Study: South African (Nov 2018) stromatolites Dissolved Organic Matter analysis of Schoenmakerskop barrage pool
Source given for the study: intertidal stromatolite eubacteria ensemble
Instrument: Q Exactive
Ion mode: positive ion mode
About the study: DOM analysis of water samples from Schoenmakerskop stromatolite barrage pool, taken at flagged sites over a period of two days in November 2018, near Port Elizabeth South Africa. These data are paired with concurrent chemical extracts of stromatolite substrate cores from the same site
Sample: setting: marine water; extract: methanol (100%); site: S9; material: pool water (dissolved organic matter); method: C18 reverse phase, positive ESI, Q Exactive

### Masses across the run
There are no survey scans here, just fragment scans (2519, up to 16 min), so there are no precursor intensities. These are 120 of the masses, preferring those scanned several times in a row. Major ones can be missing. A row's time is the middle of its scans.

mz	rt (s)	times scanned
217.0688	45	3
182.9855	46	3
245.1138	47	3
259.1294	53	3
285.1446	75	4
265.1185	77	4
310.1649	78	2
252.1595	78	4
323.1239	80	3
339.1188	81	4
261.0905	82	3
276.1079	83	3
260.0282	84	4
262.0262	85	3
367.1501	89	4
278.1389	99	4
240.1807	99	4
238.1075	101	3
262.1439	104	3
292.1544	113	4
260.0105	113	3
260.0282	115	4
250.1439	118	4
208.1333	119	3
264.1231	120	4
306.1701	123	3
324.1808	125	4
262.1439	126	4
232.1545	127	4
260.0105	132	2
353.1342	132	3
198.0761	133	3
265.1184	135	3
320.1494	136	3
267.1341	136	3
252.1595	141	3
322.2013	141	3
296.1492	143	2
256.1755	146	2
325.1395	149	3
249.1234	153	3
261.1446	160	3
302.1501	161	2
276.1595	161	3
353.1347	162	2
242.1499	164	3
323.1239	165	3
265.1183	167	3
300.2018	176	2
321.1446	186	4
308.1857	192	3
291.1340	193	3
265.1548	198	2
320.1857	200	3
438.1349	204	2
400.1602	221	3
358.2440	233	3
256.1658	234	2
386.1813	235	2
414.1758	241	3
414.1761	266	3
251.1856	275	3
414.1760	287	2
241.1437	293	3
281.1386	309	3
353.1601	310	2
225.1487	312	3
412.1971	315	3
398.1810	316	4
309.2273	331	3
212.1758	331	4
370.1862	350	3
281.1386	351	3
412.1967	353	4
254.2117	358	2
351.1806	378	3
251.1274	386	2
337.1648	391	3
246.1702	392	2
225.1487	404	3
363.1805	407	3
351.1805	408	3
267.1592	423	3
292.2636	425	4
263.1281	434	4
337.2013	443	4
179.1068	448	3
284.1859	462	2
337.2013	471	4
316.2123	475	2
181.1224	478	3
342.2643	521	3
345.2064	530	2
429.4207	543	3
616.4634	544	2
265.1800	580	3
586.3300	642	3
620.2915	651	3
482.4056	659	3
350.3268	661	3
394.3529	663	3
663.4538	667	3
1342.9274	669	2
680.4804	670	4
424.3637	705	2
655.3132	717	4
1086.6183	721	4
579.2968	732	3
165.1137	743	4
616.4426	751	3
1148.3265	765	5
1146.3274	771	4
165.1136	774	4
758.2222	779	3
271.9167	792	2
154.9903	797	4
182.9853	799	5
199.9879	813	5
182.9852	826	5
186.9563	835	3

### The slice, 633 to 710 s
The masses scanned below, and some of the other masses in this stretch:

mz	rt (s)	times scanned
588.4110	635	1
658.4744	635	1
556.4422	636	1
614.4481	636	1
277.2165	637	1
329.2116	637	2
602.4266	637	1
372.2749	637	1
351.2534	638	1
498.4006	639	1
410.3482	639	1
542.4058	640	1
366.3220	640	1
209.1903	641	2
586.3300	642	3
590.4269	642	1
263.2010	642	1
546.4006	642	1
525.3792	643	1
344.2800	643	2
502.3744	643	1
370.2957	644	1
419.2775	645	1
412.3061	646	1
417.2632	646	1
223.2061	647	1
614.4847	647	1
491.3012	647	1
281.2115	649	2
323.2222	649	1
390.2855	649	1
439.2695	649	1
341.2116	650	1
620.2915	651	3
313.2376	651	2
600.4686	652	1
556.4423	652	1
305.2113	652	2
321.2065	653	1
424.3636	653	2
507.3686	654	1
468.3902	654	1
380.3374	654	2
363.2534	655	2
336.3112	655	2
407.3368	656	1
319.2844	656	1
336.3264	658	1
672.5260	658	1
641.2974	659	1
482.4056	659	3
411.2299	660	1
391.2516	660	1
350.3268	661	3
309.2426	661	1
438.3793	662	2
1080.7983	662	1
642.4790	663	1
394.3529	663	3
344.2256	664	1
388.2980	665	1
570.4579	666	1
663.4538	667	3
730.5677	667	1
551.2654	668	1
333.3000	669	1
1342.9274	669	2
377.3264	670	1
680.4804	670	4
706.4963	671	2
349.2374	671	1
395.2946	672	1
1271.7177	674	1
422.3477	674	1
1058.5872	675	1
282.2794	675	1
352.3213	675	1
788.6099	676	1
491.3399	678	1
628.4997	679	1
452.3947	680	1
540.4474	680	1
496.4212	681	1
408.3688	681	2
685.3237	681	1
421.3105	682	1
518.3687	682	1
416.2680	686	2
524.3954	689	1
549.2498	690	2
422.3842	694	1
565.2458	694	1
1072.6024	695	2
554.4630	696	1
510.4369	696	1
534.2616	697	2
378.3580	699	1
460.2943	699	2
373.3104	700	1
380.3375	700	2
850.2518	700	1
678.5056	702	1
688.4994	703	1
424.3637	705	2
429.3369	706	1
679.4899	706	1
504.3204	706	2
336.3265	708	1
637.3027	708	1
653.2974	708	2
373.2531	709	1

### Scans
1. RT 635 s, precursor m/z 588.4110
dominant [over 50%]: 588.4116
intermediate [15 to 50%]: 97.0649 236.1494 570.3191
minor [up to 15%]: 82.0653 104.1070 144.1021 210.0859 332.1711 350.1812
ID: Best ion formula, uncertain: C31H58NO9+.
Peaks: 588.4116 C31H58NO9+ (precursor); 350.1812 C15H28NO8+; 332.1711 C15H26NO7+; 236.1494 C10H22NO5+; 144.1021 C7H14NO2+; 104.1070 C5H14NO+; 97.0649 C6H9O+; 82.0653 C5H8N+

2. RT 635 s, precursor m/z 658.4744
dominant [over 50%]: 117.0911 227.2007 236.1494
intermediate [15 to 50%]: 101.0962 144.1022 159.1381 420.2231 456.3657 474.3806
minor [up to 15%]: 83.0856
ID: Composition C32H68NO12+; not identified further.
Peaks: 236.1494 C10H22NO5+; 227.2007 C14H27O2+; 159.1381 C9H19O2+; 117.0911 C6H13O2+; 101.0962 C6H13O+; 83.0856 C6H11+

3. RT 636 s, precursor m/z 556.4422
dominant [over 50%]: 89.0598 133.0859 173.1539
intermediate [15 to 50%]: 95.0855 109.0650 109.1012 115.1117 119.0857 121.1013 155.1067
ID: C28H62NO9+; most likely C28H58O9 as [M+NH4]+. No structure assigned.
Peaks: 173.1539 C10H21O2+; 155.1067 C9H15O2+; 133.0859 C6H13O3+; 121.1013 C9H13+; 119.0857 C9H11+; 115.1117 C7H15O+; 109.1012 C8H13+; 109.0650 C7H9O+; 95.0855 C7H11+; 89.0598 C4H9O2+

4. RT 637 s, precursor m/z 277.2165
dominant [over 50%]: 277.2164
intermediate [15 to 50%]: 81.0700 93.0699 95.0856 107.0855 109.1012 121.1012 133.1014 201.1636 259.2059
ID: Composition C18H29O2+; not identified further.
Peaks: 277.2164 C18H29O2+ (precursor); 259.2059 C18H27O+ (loss of H2O); 201.1636 C15H21+ (loss of C3H8O2); 133.1014 C10H13+ (loss of C8H16O2); 121.1012 C9H13+ (loss of C9H16O2); 109.1012 C8H13+ (loss of C10H16O2); 107.0855 C8H11+ (loss of C10H18O2); 95.0856 C7H11+ (loss of C11H18O2); 93.0699 C7H9+ (loss of C11H20O2); 81.0700 C6H9+ (loss of C12H20O2)

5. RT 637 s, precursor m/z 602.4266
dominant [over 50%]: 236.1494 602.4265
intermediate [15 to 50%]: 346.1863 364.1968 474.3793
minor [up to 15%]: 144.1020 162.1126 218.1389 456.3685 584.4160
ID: Best ion formula, uncertain: C32H60NO9+.
Peaks: 602.4265 C32H60NO9+ (precursor); 584.4160 C32H58NO8+ (loss of H2O); 474.3793 C26H52NO6+ (loss of C6H8O3); 456.3685 C26H50NO5+ (loss of C6H10O4); 364.1968 C16H30NO8+; 346.1863 C16H28NO7+; 236.1494 C10H22NO5+; 162.1126 C7H16NO3+; 144.1020 C7H14NO2+

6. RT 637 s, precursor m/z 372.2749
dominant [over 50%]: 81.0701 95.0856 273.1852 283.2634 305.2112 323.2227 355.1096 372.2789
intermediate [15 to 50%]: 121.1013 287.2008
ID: Low-mass fragments fit 121.1013 C9H13+, 95.0856 C7H11+, 81.0701 C6H9+.

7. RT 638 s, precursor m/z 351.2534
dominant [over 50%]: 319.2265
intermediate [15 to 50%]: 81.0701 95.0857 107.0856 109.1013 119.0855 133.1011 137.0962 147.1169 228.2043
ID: Composition C21H35O4+; not identified further. This scan alone may not settle the call.
Peaks: 319.2265 C20H31O3+ (loss of CH4O); 147.1169 C11H15+; 137.0962 C9H13O+; 133.1011 C10H13+; 119.0855 C9H11+; 109.1013 C8H13+; 107.0856 C8H11+; 95.0857 C7H11+; 81.0701 C6H9+

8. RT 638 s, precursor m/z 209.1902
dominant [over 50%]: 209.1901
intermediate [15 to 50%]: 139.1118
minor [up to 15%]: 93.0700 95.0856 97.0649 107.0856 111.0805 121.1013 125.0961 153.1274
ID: Composition C14H25O+; not identified further.
Peaks: 209.1901 C14H25O+ (precursor); 153.1274 C10H17O+ (loss of C4H8); 139.1118 C9H15O+ (loss of C5H10); 125.0961 C8H13O+ (loss of C6H12); 121.1013 C9H13+ (loss of C5H12O); 111.0805 C7H11O+ (loss of C7H14); 107.0856 C8H11+ (loss of C6H14O); 97.0649 C6H9O+ (loss of C8H16); 95.0856 C7H11+ (loss of C7H14O); 93.0700 C7H9+ (loss of C7H16O)

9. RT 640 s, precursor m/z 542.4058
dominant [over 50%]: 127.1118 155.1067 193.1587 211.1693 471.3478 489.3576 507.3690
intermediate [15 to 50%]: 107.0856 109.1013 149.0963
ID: C30H56NO7+; most likely C30H52O7 as [M+NH4]+. No structure assigned. Likely class: Prenol lipids.
Peaks: 507.3690 C30H51O6+ (loss of H2O + NH3); 489.3576 C30H49O5+ (loss of 2 H2O + NH3); 471.3478 C30H47O4+; 211.1693 C13H23O2+; 193.1587 C13H21O+; 155.1067 C9H15O2+; 149.0963 C10H13O+; 127.1118 C8H15O+; 109.1013 C8H13+; 107.0856 C8H11+

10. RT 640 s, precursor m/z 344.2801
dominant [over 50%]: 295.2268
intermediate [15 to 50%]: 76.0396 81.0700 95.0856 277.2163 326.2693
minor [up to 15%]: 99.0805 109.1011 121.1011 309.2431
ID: Composition C19H38NO4+; not identified further. Likely class: Carboxylic acids and derivatives.
Peaks: 326.2693 C19H36NO3+ (loss of H2O); 309.2431 C19H33O3+ (loss of H2O + NH3); 295.2268 C18H31O3+; 277.2163 C18H29O2+; 121.1011 C9H13+; 109.1011 C8H13+; 99.0805 C6H11O+; 95.0856 C7H11+; 81.0700 C6H9+; 76.0396 C2H6NO2+

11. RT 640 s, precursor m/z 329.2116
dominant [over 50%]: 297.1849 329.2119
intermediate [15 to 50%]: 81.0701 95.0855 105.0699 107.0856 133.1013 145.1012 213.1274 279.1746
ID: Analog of 9-hydroxy-1,4a-dimethyl-7-propan-2-yl-2,3,4,9,10,10a-hexahydrophenanthrene-1-carboxylic acid (CC(C)c1ccc2c(c1)C(O)CC1C(C)(C(=O)O)CCCC21C); mass difference +12.0000, +C. (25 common, 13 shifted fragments) Ion C21H29O3+, neutral C21H28O3. The formula is firmer than the structure.
Peaks: 329.2119 C21H29O3+ (precursor); 213.1274 C15H17O+ (loss of C6H12O2); 145.1012 C11H13+ (loss of C10H16O3); 133.1013 C10H13+ (loss of C11H16O3); 107.0856 C8H11+; 105.0699 C8H9+; 95.0855 C7H11+; 81.0701 C6H9+

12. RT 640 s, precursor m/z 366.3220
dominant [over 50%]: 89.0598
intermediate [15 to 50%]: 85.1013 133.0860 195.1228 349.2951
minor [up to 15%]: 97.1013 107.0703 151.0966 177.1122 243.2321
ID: C19H44NO5+; most likely C19H40O5 as [M+NH4]+. No structure assigned. Likely class: Organooxygen compounds.
Ranked candidates for C19H40O5 [M+NH4]+: 49% 2-[2-[2-(2-undecoxyethoxy)ethoxy]ethoxy]ethanol, CCCCCCCCCCCOCCOCCOCCOCCO; 51% not listed
Peaks: 349.2951 C19H41O5+ (loss of NH3); 195.1228 C8H19O5+ (loss of C11H25N); 151.0966 C6H15O4+; 107.0703 C4H11O3+; 85.1013 C6H13+

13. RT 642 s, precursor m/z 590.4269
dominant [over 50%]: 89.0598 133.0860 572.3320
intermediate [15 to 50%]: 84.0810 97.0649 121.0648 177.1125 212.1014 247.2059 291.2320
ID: Composition C31H60NO9+; not identified further.
Peaks: 291.2320 C19H31O2+; 247.2059 C17H27O+; 121.0648 C8H9O+; 97.0649 C6H9O+

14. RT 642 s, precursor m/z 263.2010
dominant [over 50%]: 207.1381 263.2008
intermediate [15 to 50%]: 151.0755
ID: Composition C17H27O2+; not identified further.
Peaks: 263.2008 C17H27O2+ (precursor); 207.1381 C13H19O2+ (loss of C4H8); 151.0755 C9H11O2+ (loss of C8H16)

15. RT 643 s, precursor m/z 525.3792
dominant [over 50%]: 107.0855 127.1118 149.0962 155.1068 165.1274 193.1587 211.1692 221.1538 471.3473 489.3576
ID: Appears at about the same time as scan 9, and together they fit one molecule, C30H52O7, as [M+NH4]+ there and [M+H]+ here. The ion is then C30H53O7+.
Peaks: 489.3576 C30H49O5+ (loss of 2 H2O); 471.3473 C30H47O4+ (loss of 3 H2O); 221.1538 C14H21O2+; 211.1692 C13H23O2+; 193.1587 C13H21O+; 165.1274 C11H17O+; 155.1068 C9H15O2+; 149.0962 C10H13O+; 127.1118 C8H15O+; 107.0855 C8H11+

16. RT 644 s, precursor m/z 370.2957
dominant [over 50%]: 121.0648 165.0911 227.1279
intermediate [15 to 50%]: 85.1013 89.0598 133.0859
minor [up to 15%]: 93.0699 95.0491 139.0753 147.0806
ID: C21H40NO4+; most likely C21H36O4 as [M+NH4]+. No structure assigned. Likely class: Phenol ethers.
Ranked candidates for C21H36O4 [M+NH4]+: 29% CCCCCCC(C)(C)c1ccc(OCCOCCOCCO)cc1; 71% not listed
Peaks: 227.1279 C12H19O4+ (loss of C9H21N); 165.0911 C10H13O2+; 147.0806 C10H11O+; 139.0753 C8H11O2+; 121.0648 C8H9O+; 95.0491 C6H7O+; 93.0699 C7H9+; 85.1013 C6H13+

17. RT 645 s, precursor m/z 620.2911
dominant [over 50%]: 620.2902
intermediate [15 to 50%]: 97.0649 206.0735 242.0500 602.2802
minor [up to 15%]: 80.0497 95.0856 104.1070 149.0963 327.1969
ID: Neutral losses: H2O to 602.2802. Low-mass fragments fit 149.0963 C10H13O+, 104.1070 C5H14NO+, 97.0649 C6H9O+, 95.0856 C7H11+, 80.0497 C5H6N+.

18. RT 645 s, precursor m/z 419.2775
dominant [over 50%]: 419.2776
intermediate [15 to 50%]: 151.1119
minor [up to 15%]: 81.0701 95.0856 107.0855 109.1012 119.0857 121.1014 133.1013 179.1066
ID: C23H40NaO5+; most likely C23H40O5 as [M+Na]+. No structure assigned. This ion alone may not settle the call.
Peaks: 419.2776 C23H40NaO5+ (precursor); 179.1066 C11H15O2+; 151.1119 C10H15O+; 133.1013 C10H13+; 121.1014 C9H13+; 119.0857 C9H11+; 109.1012 C8H13+; 107.0855 C8H11+; 95.0856 C7H11+; 81.0701 C6H9+

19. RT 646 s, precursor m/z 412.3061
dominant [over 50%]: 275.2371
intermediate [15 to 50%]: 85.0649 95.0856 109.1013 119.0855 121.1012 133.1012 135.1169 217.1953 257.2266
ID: C23H42NO5+; most likely C23H38O5 as [M+NH4]+. No structure assigned.
Peaks: 275.2371 C19H31O+ (loss of C4H11NO4); 217.1953 C16H25+ (loss of C7H17NO5); 135.1169 C10H15+; 133.1012 C10H13+; 121.1012 C9H13+; 119.0855 C9H11+; 109.1013 C8H13+; 95.0856 C7H11+; 85.0649 C5H9O+

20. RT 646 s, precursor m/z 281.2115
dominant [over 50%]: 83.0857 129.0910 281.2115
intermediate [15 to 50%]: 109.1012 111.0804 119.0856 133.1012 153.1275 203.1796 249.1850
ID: Composition C17H29O3+; not identified further.
Peaks: 281.2115 C17H29O3+ (precursor); 249.1850 C16H25O2+ (loss of CH4O); 203.1796 C15H23+ (loss of C2H6O3); 153.1275 C10H17O+ (loss of C7H12O2); 133.1012 C10H13+ (loss of C7H16O3); 129.0910 C7H13O2+ (loss of C10H16O); 119.0856 C9H11+ (loss of C8H18O3); 111.0804 C7H11O+ (loss of C10H18O2); 109.1012 C8H13+ (loss of C9H16O3); 83.0857 C6H11+ (loss of C11H18O3)

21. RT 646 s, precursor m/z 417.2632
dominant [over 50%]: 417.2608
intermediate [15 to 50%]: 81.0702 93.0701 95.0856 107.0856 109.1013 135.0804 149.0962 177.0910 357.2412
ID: Neutral losses: C2H4O2 to 357.2412. Low-mass fragments fit 149.0962 C10H13O+, 135.0804 C9H11O+, 109.1013 C8H13+, 107.0856 C8H11+, 95.0856 C7H11+, 93.0701 C7H9+, 81.0702 C6H9+.

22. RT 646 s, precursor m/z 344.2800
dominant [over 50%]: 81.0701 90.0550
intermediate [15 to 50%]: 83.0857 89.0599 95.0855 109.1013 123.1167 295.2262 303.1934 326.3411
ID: Best ion formula, uncertain: C19H38NO4+.
Peaks: 295.2262 C18H31O3+; 123.1167 C9H15+; 109.1013 C8H13+; 95.0855 C7H11+; 90.0550 C3H8NO2+; 83.0857 C6H11+; 81.0701 C6H9+

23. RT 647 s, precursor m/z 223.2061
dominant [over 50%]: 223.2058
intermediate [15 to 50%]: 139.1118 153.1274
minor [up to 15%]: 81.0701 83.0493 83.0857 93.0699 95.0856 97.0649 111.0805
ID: C15H27O+; most likely C15H26O as [M+H]+. No structure assigned.
Peaks: 223.2058 C15H27O+ (precursor); 153.1274 C10H17O+ (loss of C5H10); 139.1118 C9H15O+ (loss of C6H12); 111.0805 C7H11O+ (loss of C8H16); 97.0649 C6H9O+ (loss of C9H18); 95.0856 C7H11+ (loss of C8H16O); 93.0699 C7H9+ (loss of C8H18O); 83.0857 C6H11+ (loss of C9H16O); 83.0493 C5H7O+ (loss of C10H20); 81.0701 C6H9+ (loss of C9H18O)

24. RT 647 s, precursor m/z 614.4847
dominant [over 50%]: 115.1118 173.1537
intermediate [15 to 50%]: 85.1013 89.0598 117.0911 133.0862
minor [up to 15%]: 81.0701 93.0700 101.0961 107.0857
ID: C31H68NO10+; most likely C31H64O10 as [M+NH4]+. No structure assigned. Likely class: Organooxygen compounds.
Ranked candidates for C31H64O10 [M+NH4]+: 43% CCCCOCC(C)OCC(C)OCC(C)OCC(C)OCC(C)OCC(C)OCC(C)OCC(C)OCC(C)O; 14% CCCCOC(C)COC(C)COC(C)COC(C)COC(C)COC(C)COC(C)COC(C)COC(C)CO; 43% not listed
Peaks: 173.1537 C10H21O2+; 133.0862 C6H13O3+; 117.0911 C6H13O2+; 115.1118 C7H15O+; 107.0857 C8H11+; 101.0961 C6H13O+; 93.0700 C7H9+; 89.0598 C4H9O2+; 85.1013 C6H13+; 81.0701 C6H9+

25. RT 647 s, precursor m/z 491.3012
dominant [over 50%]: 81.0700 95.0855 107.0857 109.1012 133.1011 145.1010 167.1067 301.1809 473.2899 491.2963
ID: Neutral losses: H2O to 473.2899. Tentative formulas, best first: C28H43O7+ 0.86; C29H39N4O3+ 0.08. If C28H43O7+: peaks explained: 473.2899 C28H41O6+, 167.1067 C10H15O2+, 145.1010 C11H13+, 133.1011 C10H13+, 109.1012 C8H13+, 107.0857 C8H11+, 95.0855 C7H11+, 81.0700 C6H9+.

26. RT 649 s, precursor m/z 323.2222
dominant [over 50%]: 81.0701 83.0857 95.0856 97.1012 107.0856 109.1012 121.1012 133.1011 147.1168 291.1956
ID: Best ion formula, uncertain: C19H31O4+.
Peaks: 291.1956 C18H27O3+ (loss of CH4O); 147.1168 C11H15+ (loss of C8H16O4); 133.1011 C10H13+ (loss of C9H18O4); 121.1012 C9H13+; 109.1012 C8H13+; 107.0856 C8H11+; 97.1012 C7H13+; 95.0856 C7H11+; 83.0857 C6H11+; 81.0701 C6H9+

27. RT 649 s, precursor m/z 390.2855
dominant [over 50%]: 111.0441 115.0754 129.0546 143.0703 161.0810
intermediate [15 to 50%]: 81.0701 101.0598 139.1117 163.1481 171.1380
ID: C20H40NO6+; most likely C20H36O6 as [M+NH4]+. No structure assigned. Likely class: Fatty Acyls.
Peaks: 171.1380 C10H19O2+; 163.1481 C12H19+; 161.0810 C7H13O4+; 143.0703 C7H11O3+; 139.1117 C9H15O+; 129.0546 C6H9O3+; 115.0754 C6H11O2+; 111.0441 C6H7O2+; 101.0598 C5H9O2+; 81.0701 C6H9+

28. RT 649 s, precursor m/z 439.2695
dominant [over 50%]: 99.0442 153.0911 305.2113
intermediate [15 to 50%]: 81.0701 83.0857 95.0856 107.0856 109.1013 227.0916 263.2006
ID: Composition C24H39O7+; not identified further.
Peaks: 305.2113 C19H29O3+ (loss of C5H10O4); 263.2006 C17H27O2+ (loss of C7H12O5); 227.0916 C11H15O5+; 153.0911 C9H13O2+; 109.1013 C8H13+; 107.0856 C8H11+; 99.0442 C5H7O2+; 95.0856 C7H11+; 83.0857 C6H11+; 81.0701 C6H9+

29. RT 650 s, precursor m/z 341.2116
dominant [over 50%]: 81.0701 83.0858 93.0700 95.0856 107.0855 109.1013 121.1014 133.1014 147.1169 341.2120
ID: Precursor ion composition C22H29O3+; no structure assigned.
Peaks: 341.2120 C22H29O3+ (precursor); 147.1169 C11H15+ (loss of C11H14O3); 133.1014 C10H13+; 121.1014 C9H13+; 109.1013 C8H13+; 107.0855 C8H11+; 95.0856 C7H11+; 93.0700 C7H9+; 83.0858 C6H11+; 81.0701 C6H9+

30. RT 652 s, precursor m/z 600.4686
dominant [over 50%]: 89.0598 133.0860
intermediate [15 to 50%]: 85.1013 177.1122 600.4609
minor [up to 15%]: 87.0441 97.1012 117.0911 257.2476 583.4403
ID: [M+NH4]+ of C30H62O10; a weak lead is CCCCCCCCCCOCC(C)OCC(C)OCCOCCOCCOCCOCCOCCOCCO or something close to it. Likely class: Organooxygen compounds.
Ranked candidates for C30H62O10 [M+NH4]+: 37% CCCCCCCCCCOCC(C)OCC(C)OCCOCCOCCOCCOCCOCCOCCO; 3% Polidocanol, CCCCCCCCCCCCOCCOCCOCCOCCOCCOCCOCCOCCOCCO; 60% not listed
Peaks: 583.4403 C30H63O10+ (loss of NH3); 257.2476 C16H33O2+; 177.1122 C8H17O4+; 133.0860 C6H13O3+; 117.0911 C6H13O2+; 97.1012 C7H13+; 89.0598 C4H9O2+; 87.0441 C4H7O2+; 85.1013 C6H13+

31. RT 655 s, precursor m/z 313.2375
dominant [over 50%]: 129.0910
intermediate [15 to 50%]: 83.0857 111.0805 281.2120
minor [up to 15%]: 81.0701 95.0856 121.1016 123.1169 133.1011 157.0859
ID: C18H33O4+; most likely C18H32O4 as [M+H]+. No structure assigned.
Peaks: 281.2120 C17H29O3+ (loss of CH4O); 157.0859 C8H13O3+ (loss of C10H20O); 133.1011 C10H13+; 129.0910 C7H13O2+ (loss of C11H20O2); 123.1169 C9H15+ (loss of C9H18O4); 121.1016 C9H13+ (loss of C9H20O4); 111.0805 C7H11O+; 95.0856 C7H11+; 83.0857 C6H11+; 81.0701 C6H9+

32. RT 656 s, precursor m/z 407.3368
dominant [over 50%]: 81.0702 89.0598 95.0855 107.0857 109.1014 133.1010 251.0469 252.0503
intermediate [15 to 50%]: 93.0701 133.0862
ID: [M+H]+ of C22H46O6; a weak lead is Laureth-5, CCCCCCCCCCCCOCCOCCOCCOCCOCCO or something close to it. Likely class: Organooxygen compounds. This scan alone may not settle the call.
Peaks: 133.1010 C10H13+; 109.1014 C8H13+; 107.0857 C8H11+; 95.0855 C7H11+; 93.0701 C7H9+; 81.0702 C6H9+

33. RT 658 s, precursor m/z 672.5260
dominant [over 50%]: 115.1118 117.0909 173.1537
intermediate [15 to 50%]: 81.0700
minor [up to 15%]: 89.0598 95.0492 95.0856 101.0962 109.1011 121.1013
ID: C34H74NO11+; most likely C34H70O11 as [M+NH4]+. No structure assigned. Likely class: Organooxygen compounds.
Ranked candidates for C34H70O11 [M+NH4]+: 15% CCCCOC(C)COC(C)COC(C)COC(C)COC(C)COC(C)COC(C)COC(C)COC(C)COC(C)CO; 12% CCCCOCC(C)OCC(C)OCC(C)OCC(C)OCC(C)OCC(C)OCC(C)OCC(C)OCC(C)OCC(C)O (in silico); 73% not listed
Peaks: 173.1537 C10H21O2+; 121.1013 C9H13+; 117.0909 C6H13O2+; 115.1118 C7H15O+; 109.1011 C8H13+; 101.0962 C6H13O+; 95.0856 C7H11+; 95.0492 C6H7O+; 89.0598 C4H9O2+; 81.0700 C6H9+

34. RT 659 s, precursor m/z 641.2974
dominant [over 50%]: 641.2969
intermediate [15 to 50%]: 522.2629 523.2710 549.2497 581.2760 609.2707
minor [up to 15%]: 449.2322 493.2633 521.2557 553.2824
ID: C36H41N4O7+; most likely C36H40N4O7 as [M+H]+. No structure assigned.
Ranked candidates for C36H40N4O7 [M+H]+: 6% CCC1c2cc3[nH]c4c(c3C)C(=O)C(O)(C(=O)OC)c4c3nc(cc4[nH]c(cc(n2)C1C)c(C(C)=O)c4C)C(C)C3CCC(=O)OC; 4% CCc1c(C)c2cc3[nH]c(cc4nc(c(C(=O)C(=O)OC)c5nc(cc1[nH]2)C(C)=C5C(=O)OC)C(CCC(=O)O)C4C)c(C)c3CC (in silico); 90% not listed
Peaks: 641.2969 C36H41N4O7+ (precursor); 609.2707 C35H37N4O6+ (loss of CH4O); 581.2760 C34H37N4O5+ (loss of C2H4O2); 549.2497 C33H33N4O4+ (loss of C3H8O3); 523.2710 C32H35N4O3+ (loss of C4H6O4); 522.2629 C34H36NO4+ (loss of C2H5N3O3); 521.2557 C32H33N4O3+ (loss of C4H8O4)

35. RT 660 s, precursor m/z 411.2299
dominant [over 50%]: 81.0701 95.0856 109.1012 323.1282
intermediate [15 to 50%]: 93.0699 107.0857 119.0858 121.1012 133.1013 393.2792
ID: Low-mass fragments fit 133.1013 C10H13+, 121.1012 C9H13+, 119.0858 C9H11+, 109.1012 C8H13+, 107.0857 C8H11+, 95.0856 C7H11+, 93.0699 C7H9+, 81.0701 C6H9+.

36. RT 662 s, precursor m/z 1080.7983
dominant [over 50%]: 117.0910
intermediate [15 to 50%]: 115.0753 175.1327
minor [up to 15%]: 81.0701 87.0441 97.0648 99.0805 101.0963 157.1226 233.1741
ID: [M+NH4]+ of C54H110O19; best candidate, uncertain: CC(O)COC(C)COC(C)COC(C)COC(C)COC(C)COC(C)COC(C)COC(C)COC(C)COC(C)COC(C)COC(C)COC(C)COC(C)COC(C)COC(C)COC(C)CO. Likely class: Organooxygen compounds.
Ranked candidates for C54H110O19 [M+NH4]+: 63% CC(O)COC(C)COC(C)COC(C)COC(C)COC(C)COC(C)COC(C)COC(C)COC(C)COC(C)COC(C)COC(C)COC(C)COC(C)COC(C)COC(C)COC(C)CO; 37% not listed
Peaks: 233.1741 C12H25O4+; 175.1327 C9H19O3+; 157.1226 C9H17O2+; 117.0910 C6H13O2+; 115.0753 C6H11O2+; 101.0963 C6H13O+; 99.0805 C6H11O+; 97.0648 C6H9O+; 87.0441 C4H7O2+; 81.0701 C6H9+

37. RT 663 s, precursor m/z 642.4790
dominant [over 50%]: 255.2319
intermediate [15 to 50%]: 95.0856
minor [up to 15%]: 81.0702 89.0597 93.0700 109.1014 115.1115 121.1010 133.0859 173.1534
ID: [M+NH4]+ of C32H64O11; a weak lead is CCCCCCCCCCCCCC(=O)OCCOCCOCCOCCOCCOCCOCCOCCOCCO or something close to it. Likely class: Fatty Acyls. This scan alone may not settle the call.
Peaks: 255.2319 C16H31O2+; 173.1534 C10H21O2+; 133.0859 C6H13O3+; 121.1010 C9H13+; 115.1115 C7H15O+; 109.1014 C8H13+; 95.0856 C7H11+; 93.0700 C7H9+; 89.0597 C4H9O2+; 81.0702 C6H9+

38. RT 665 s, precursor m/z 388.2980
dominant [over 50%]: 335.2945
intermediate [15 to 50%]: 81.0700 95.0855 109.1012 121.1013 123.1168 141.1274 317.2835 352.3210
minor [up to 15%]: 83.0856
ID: Neutral losses: HCl to 352.3210. Low-mass fragments fit 141.1274 C9H17O+, 123.1168 C9H15+, 121.1013 C9H13+, 109.1012 C8H13+, 95.0855 C7H11+, 83.0856 C6H11+, 81.0700 C6H9+.

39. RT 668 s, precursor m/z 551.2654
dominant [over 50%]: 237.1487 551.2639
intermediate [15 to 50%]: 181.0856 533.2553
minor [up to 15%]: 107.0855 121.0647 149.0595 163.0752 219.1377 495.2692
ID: C33H35N4O4+; most likely C33H34N4O4 as [M+H]+. No structure assigned. This scan alone may not settle the call.
Peaks: 551.2639 C33H35N4O4+ (precursor); 533.2553 C33H33N4O3+ (loss of H2O); 237.1487 C14H21O3+; 219.1377 C14H19O2+; 181.0856 C10H13O3+; 163.0752 C10H11O2+; 149.0595 C9H9O2+; 121.0647 C8H9O+; 107.0855 C8H11+

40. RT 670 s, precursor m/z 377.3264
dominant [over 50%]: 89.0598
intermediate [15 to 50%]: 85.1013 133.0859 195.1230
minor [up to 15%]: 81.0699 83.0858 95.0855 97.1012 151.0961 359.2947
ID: [M+H]+ of C21H44O5; a weak lead is 2-[2-[2-(2-tridecoxyethoxy)ethoxy]ethoxy]ethanol, CCCCCCCCCCCCCOCCOCCOCCOCCO or something close to it. Likely class: Organooxygen compounds.
Peaks: 195.1230 C8H19O5+ (loss of C13H26); 151.0961 C6H15O4+; 97.1012 C7H13+; 95.0855 C7H11+; 85.1013 C6H13+; 83.0858 C6H11+; 81.0699 C6H9+

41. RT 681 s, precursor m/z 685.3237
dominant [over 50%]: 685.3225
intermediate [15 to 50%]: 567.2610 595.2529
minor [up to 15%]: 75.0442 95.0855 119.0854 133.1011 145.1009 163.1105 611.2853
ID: Low-mass fragments fit 145.1009 C11H13+, 133.1011 C10H13+, 119.0854 C9H11+, 95.0855 C7H11+, 75.0442 C3H7O2+.

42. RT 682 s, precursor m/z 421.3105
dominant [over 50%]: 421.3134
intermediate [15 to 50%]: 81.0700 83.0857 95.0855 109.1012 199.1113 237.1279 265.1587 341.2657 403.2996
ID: Neutral losses: H2O to 403.2996. Low-mass fragments fit 109.1012 C8H13+, 95.0855 C7H11+, 83.0857 C6H11+, 81.0700 C6H9+.

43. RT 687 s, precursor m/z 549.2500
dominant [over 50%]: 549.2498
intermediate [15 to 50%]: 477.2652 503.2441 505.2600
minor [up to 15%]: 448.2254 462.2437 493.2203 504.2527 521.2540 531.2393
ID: [M+H]+ of C33H32N4O4; a weak lead is C=Cc1c(C)c2cc3nc4c5c6nc(cc7[nH]c(cc1[nH]2)c(C)c7CC)C(C)=C6C(=O)OC5(O)C(=O)CCC4C3C or something close to it. Likely class: Tetrapyrroles and derivatives.
Ranked candidates for C33H32N4O4 [M+H]+: 35% C=Cc1c(C)c2cc3nc4c5c6nc(cc7[nH]c(cc1[nH]2)c(C)c7CC)C(C)=C6C(=O)OC5(O)C(=O)CCC4C3C; 4% C=CC1=C(C)c2cc3[nH]c(c4c5[nH]c(cc6nc(cc1n2)C(C)=C6CC)c(C)c5C(=O)OC4=O)C(CCC=O)C3C (in silico); 61% not listed
Peaks: 549.2498 C33H33N4O4+ (precursor); 531.2393 C33H31N4O3+ (loss of H2O); 521.2540 C32H33N4O3+ (loss of CO); 505.2600 C32H33N4O2+ (loss of CO2); 503.2441 C32H31N4O2+ (loss of CH2O2); 477.2652 C31H33N4O+ (loss of C2O3); 462.2437 C32H32NO2+ (loss of CHN3O2); 448.2254 C29H28N4O+•

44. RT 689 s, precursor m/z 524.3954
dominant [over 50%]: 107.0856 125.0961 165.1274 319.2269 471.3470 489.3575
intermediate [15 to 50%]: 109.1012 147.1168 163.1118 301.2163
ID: C30H54NO6+; most likely C30H50O6 as [M+NH4]+. No structure assigned.
Ranked candidates for C30H50O6 [M+NH4]+: 5% C=C(C)C1CCC(C)(C2CCC3(C)OC(C4(C)CCC(C5(C)CCC(C(C)(C)O)O5)O4)CCC3O2)O1; 5% C=C(C)C1CCC(C)(C2CCC3(C)OC(C(C)=CCC4OC(C(C)(C)O)CCC4(C)O)CCC3O2)O1; 3% C=C(CCC(=O)C1(C)CCC(C(C)(C)O)O1)C1CCC2OC(C3(C)CCC(C(C)C)O3)CCC2(C)O1 (in silico); 87% not listed
Peaks: 489.3575 C30H49O5+ (loss of H2O + NH3); 471.3470 C30H47O4+ (loss of 2 H2O + NH3); 319.2269 C20H31O3+; 165.1274 C11H17O+; 163.1118 C11H15O+; 147.1168 C11H15+; 125.0961 C8H13O+; 109.1012 C8H13+; 107.0856 C8H11+

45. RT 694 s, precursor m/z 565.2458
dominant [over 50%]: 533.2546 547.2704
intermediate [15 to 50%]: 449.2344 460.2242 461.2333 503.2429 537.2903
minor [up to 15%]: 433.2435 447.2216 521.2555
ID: Neutral losses: CO2 to 521.2555.

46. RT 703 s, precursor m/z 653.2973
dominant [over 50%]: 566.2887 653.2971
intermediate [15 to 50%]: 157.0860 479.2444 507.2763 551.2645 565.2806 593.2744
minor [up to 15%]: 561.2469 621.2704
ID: C37H41N4O7+; most likely C37H40N4O7 as [M+H]+. No structure assigned. Likely class: Tetrapyrroles and derivatives.
Peaks: 653.2971 C37H41N4O7+ (precursor); 621.2704 C36H37N4O6+ (loss of CH4O); 593.2744 C35H37N4O5+ (loss of C2H4O2); 565.2806 C34H37N4O4+ (loss of C3H4O3); 561.2469 C31H35N3O7+•; 551.2645 C33H35N4O4+ (loss of C4H6O3); 507.2763 C32H35N4O2+ (loss of C5H6O5); 479.2444 C30H31N4O2+ (loss of C7H10O5); 157.0860 C8H13O3+

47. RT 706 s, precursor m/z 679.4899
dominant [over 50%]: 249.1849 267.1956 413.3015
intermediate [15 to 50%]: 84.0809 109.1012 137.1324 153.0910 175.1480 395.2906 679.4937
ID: Best ion formula, uncertain: C38H67N2O8+.
Peaks: 679.4937 C38H67N2O8+ (precursor); 413.3015 C22H41N2O5+; 395.2906 C22H39N2O4+; 267.1956 C16H27O3+; 249.1849 C16H25O2+; 175.1480 C13H19+; 153.0910 C9H13O2+; 137.1324 C10H17+; 109.1012 C8H13+; 84.0809 C5H10N+

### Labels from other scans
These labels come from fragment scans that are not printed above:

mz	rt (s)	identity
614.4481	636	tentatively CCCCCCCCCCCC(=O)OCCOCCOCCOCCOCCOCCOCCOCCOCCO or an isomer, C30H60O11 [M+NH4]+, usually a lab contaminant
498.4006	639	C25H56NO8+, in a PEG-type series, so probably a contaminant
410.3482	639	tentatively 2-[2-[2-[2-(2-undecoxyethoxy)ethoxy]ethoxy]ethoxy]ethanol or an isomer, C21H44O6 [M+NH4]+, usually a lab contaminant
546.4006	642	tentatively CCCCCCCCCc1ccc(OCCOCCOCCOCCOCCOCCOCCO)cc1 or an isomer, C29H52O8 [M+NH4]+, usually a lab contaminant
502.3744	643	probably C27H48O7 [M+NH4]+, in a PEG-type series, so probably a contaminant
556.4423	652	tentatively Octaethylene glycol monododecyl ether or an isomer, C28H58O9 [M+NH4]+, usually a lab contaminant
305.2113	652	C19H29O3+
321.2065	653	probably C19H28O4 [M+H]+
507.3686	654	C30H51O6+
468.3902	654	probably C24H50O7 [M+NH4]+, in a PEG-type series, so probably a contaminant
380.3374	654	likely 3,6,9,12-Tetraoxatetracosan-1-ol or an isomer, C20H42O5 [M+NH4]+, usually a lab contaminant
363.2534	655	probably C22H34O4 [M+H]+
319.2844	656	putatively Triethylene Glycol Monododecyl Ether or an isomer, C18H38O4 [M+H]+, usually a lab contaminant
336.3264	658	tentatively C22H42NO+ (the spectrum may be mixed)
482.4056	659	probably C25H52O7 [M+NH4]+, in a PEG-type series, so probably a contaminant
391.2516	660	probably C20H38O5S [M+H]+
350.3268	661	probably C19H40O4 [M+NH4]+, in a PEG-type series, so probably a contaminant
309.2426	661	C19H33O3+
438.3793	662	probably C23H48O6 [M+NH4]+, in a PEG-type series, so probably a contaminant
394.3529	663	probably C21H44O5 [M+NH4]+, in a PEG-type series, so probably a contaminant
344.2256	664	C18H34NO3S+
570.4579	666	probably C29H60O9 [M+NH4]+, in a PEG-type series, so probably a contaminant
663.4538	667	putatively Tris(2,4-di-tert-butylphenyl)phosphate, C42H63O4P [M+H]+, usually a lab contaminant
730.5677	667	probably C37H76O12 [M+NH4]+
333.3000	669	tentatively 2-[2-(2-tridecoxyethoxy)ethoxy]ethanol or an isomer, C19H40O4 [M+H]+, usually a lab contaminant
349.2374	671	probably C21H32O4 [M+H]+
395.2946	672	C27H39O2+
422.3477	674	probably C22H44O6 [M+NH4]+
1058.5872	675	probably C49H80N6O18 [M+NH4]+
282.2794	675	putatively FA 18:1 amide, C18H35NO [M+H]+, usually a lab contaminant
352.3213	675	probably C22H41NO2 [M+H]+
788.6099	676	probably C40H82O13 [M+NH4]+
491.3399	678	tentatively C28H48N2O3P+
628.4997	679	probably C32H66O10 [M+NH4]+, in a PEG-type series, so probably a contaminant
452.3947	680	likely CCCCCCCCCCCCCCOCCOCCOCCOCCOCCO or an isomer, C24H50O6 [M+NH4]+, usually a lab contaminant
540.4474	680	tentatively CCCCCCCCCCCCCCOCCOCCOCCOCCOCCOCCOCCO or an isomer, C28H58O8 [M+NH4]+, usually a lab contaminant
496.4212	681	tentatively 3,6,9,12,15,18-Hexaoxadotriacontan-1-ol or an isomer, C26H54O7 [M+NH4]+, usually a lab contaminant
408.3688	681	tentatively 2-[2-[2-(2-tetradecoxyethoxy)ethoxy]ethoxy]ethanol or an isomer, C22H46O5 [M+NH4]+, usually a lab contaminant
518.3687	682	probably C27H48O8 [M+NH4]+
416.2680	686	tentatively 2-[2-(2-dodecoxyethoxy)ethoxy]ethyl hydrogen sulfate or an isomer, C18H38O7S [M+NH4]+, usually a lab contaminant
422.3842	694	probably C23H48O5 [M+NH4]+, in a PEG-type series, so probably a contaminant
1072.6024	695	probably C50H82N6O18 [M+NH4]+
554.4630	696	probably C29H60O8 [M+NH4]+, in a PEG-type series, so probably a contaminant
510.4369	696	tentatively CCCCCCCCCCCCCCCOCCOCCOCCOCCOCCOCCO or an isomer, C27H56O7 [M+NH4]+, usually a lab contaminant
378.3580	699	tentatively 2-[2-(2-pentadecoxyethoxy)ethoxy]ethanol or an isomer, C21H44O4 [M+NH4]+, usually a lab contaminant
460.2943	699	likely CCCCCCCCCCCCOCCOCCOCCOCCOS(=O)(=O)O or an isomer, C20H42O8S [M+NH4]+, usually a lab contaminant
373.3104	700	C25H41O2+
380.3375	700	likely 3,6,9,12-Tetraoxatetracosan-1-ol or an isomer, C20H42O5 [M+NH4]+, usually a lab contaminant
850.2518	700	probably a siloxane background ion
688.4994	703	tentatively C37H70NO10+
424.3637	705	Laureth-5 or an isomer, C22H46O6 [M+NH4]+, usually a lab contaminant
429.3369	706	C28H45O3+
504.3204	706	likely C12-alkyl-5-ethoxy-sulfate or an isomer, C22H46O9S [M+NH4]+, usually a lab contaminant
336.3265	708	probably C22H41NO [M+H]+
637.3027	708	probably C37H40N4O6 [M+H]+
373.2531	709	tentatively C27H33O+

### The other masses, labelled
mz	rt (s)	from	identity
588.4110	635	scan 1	tentatively C31H58NO9+
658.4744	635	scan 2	C32H68NO12+
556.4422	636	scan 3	probably C28H58O9 [M+NH4]+, in a PEG-type series, so probably a contaminant
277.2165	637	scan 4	C18H29O2+
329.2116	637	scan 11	C21H29O3+
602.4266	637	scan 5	tentatively C32H60NO9+
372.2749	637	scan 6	unknown
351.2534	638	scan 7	probably C21H35O4+
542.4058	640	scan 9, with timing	probably [M+NH4]+ of the molecule that gives 525.3792 (C30H52O7)
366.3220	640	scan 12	probably C19H40O5 [M+NH4]+, in a PEG-type series, so probably a contaminant
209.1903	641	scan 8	C14H25O+
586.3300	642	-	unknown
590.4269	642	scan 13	C31H60NO9+, in a PEG-type series, so probably a contaminant
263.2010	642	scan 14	C17H27O2+
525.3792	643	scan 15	probably C30H52O7 [M+H]+
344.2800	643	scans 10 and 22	C19H38NO4+
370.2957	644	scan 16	probably C21H36O4 [M+NH4]+, in a PEG-type series, so probably a contaminant
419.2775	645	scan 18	probably C23H40O5 [M+Na]+
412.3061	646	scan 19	probably C23H38O5 [M+NH4]+
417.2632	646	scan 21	unknown
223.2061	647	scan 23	probably C15H26O [M+H]+
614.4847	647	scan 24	probably C31H64O10 [M+NH4]+, in a PEG-type series, so probably a contaminant
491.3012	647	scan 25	unknown
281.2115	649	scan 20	C17H29O3+
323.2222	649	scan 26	tentatively C19H31O4+
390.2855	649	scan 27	probably C20H36O6 [M+NH4]+
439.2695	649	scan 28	C24H39O7+
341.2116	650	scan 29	C22H29O3+
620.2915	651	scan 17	unknown
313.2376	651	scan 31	probably C18H32O4 [M+H]+
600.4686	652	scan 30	tentatively CCCCCCCCCCOCC(C)OCC(C)OCCOCCOCCOCCOCCOCCOCCO or an isomer, C30H62O10 [M+NH4]+, usually a lab contaminant
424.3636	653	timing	probably [M+NH4]+ of the molecule that gives 407.3368 (tentatively Laureth-5 or an isomer), usually a lab contaminant
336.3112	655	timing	probably [M+NH4]+ of the molecule that gives 319.2844 (putatively Triethylene Glycol Monododecyl Ether or an isomer), usually a lab contaminant
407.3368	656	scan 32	tentatively Laureth-5 or an isomer, C22H46O6 [M+H]+, usually a lab contaminant
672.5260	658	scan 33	probably C34H70O11 [M+NH4]+, in a PEG-type series, so probably a contaminant
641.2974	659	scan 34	probably C36H40N4O7 [M+H]+
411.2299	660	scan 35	unknown
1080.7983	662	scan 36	tentatively CC(O)COC(C)COC(C)COC(C)COC(C)COC(C)COC(C)COC(C)COC(C)COC(C)COC(C)COC(C)COC(C)COC(C)COC(C)COC(C)COC(C)COC(C)CO, C54H110O19 [M+NH4]+, usually a lab contaminant
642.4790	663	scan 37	tentatively CCCCCCCCCCCCCC(=O)OCCOCCOCCOCCOCCOCCOCCOCCOCCO or an isomer, C32H64O11 [M+NH4]+, usually a lab contaminant
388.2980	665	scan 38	unknown
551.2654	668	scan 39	probably C33H34N4O4 [M+H]+
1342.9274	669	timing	probably [2M+NH4]+ of the molecule that gives 663.4538 (putatively Tris(2,4-di-tert-butylphenyl)phosphate), usually a lab contaminant
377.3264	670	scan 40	tentatively 2-[2-[2-(2-tridecoxyethoxy)ethoxy]ethoxy]ethanol or an isomer, C21H44O5 [M+H]+, usually a lab contaminant
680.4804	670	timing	probably [M+NH4]+ of the molecule that gives 663.4538 (putatively Tris(2,4-di-tert-butylphenyl)phosphate), usually a lab contaminant
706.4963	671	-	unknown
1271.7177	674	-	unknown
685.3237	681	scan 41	unknown
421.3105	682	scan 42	unknown
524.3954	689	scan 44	probably C30H50O6 [M+NH4]+
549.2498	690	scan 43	tentatively C=Cc1c(C)c2cc3nc4c5c6nc(cc7[nH]c(cc1[nH]2)c(C)c7CC)C(C)=C6C(=O)OC5(O)C(=O)CCC4C3C or an isomer, C33H32N4O4 [M+H]+
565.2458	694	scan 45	unknown
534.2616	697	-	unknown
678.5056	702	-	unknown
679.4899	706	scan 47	tentatively C38H67N2O8+
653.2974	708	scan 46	probably C37H40N4O7 [M+H]+

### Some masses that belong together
- At 643 s, 2 masses probably come from one molecule, C30H52O7: 525.3792 [M+H]+ and 542.4058 [M+NH4]+.
- At 656 s, 2 masses probably come from one molecule, tentatively Laureth-5 or an isomer (C22H46O6), usually a lab contaminant: 407.3368 [M+H]+ and 424.3636 [M+NH4]+.
- At 656 s, 2 masses probably come from one molecule, putatively Triethylene Glycol Monododecyl Ether or an isomer (C18H38O4), usually a lab contaminant: 319.2844 [M+H]+ and 336.3112 [M+NH4]+.
- At 667 s, 3 masses probably come from one molecule, putatively Tris(2,4-di-tert-butylphenyl)phosphate (C42H63O4P), usually a lab contaminant: 663.4538 [M+H]+, 680.4804 [M+NH4]+ and 1342.9274 [2M+NH4]+.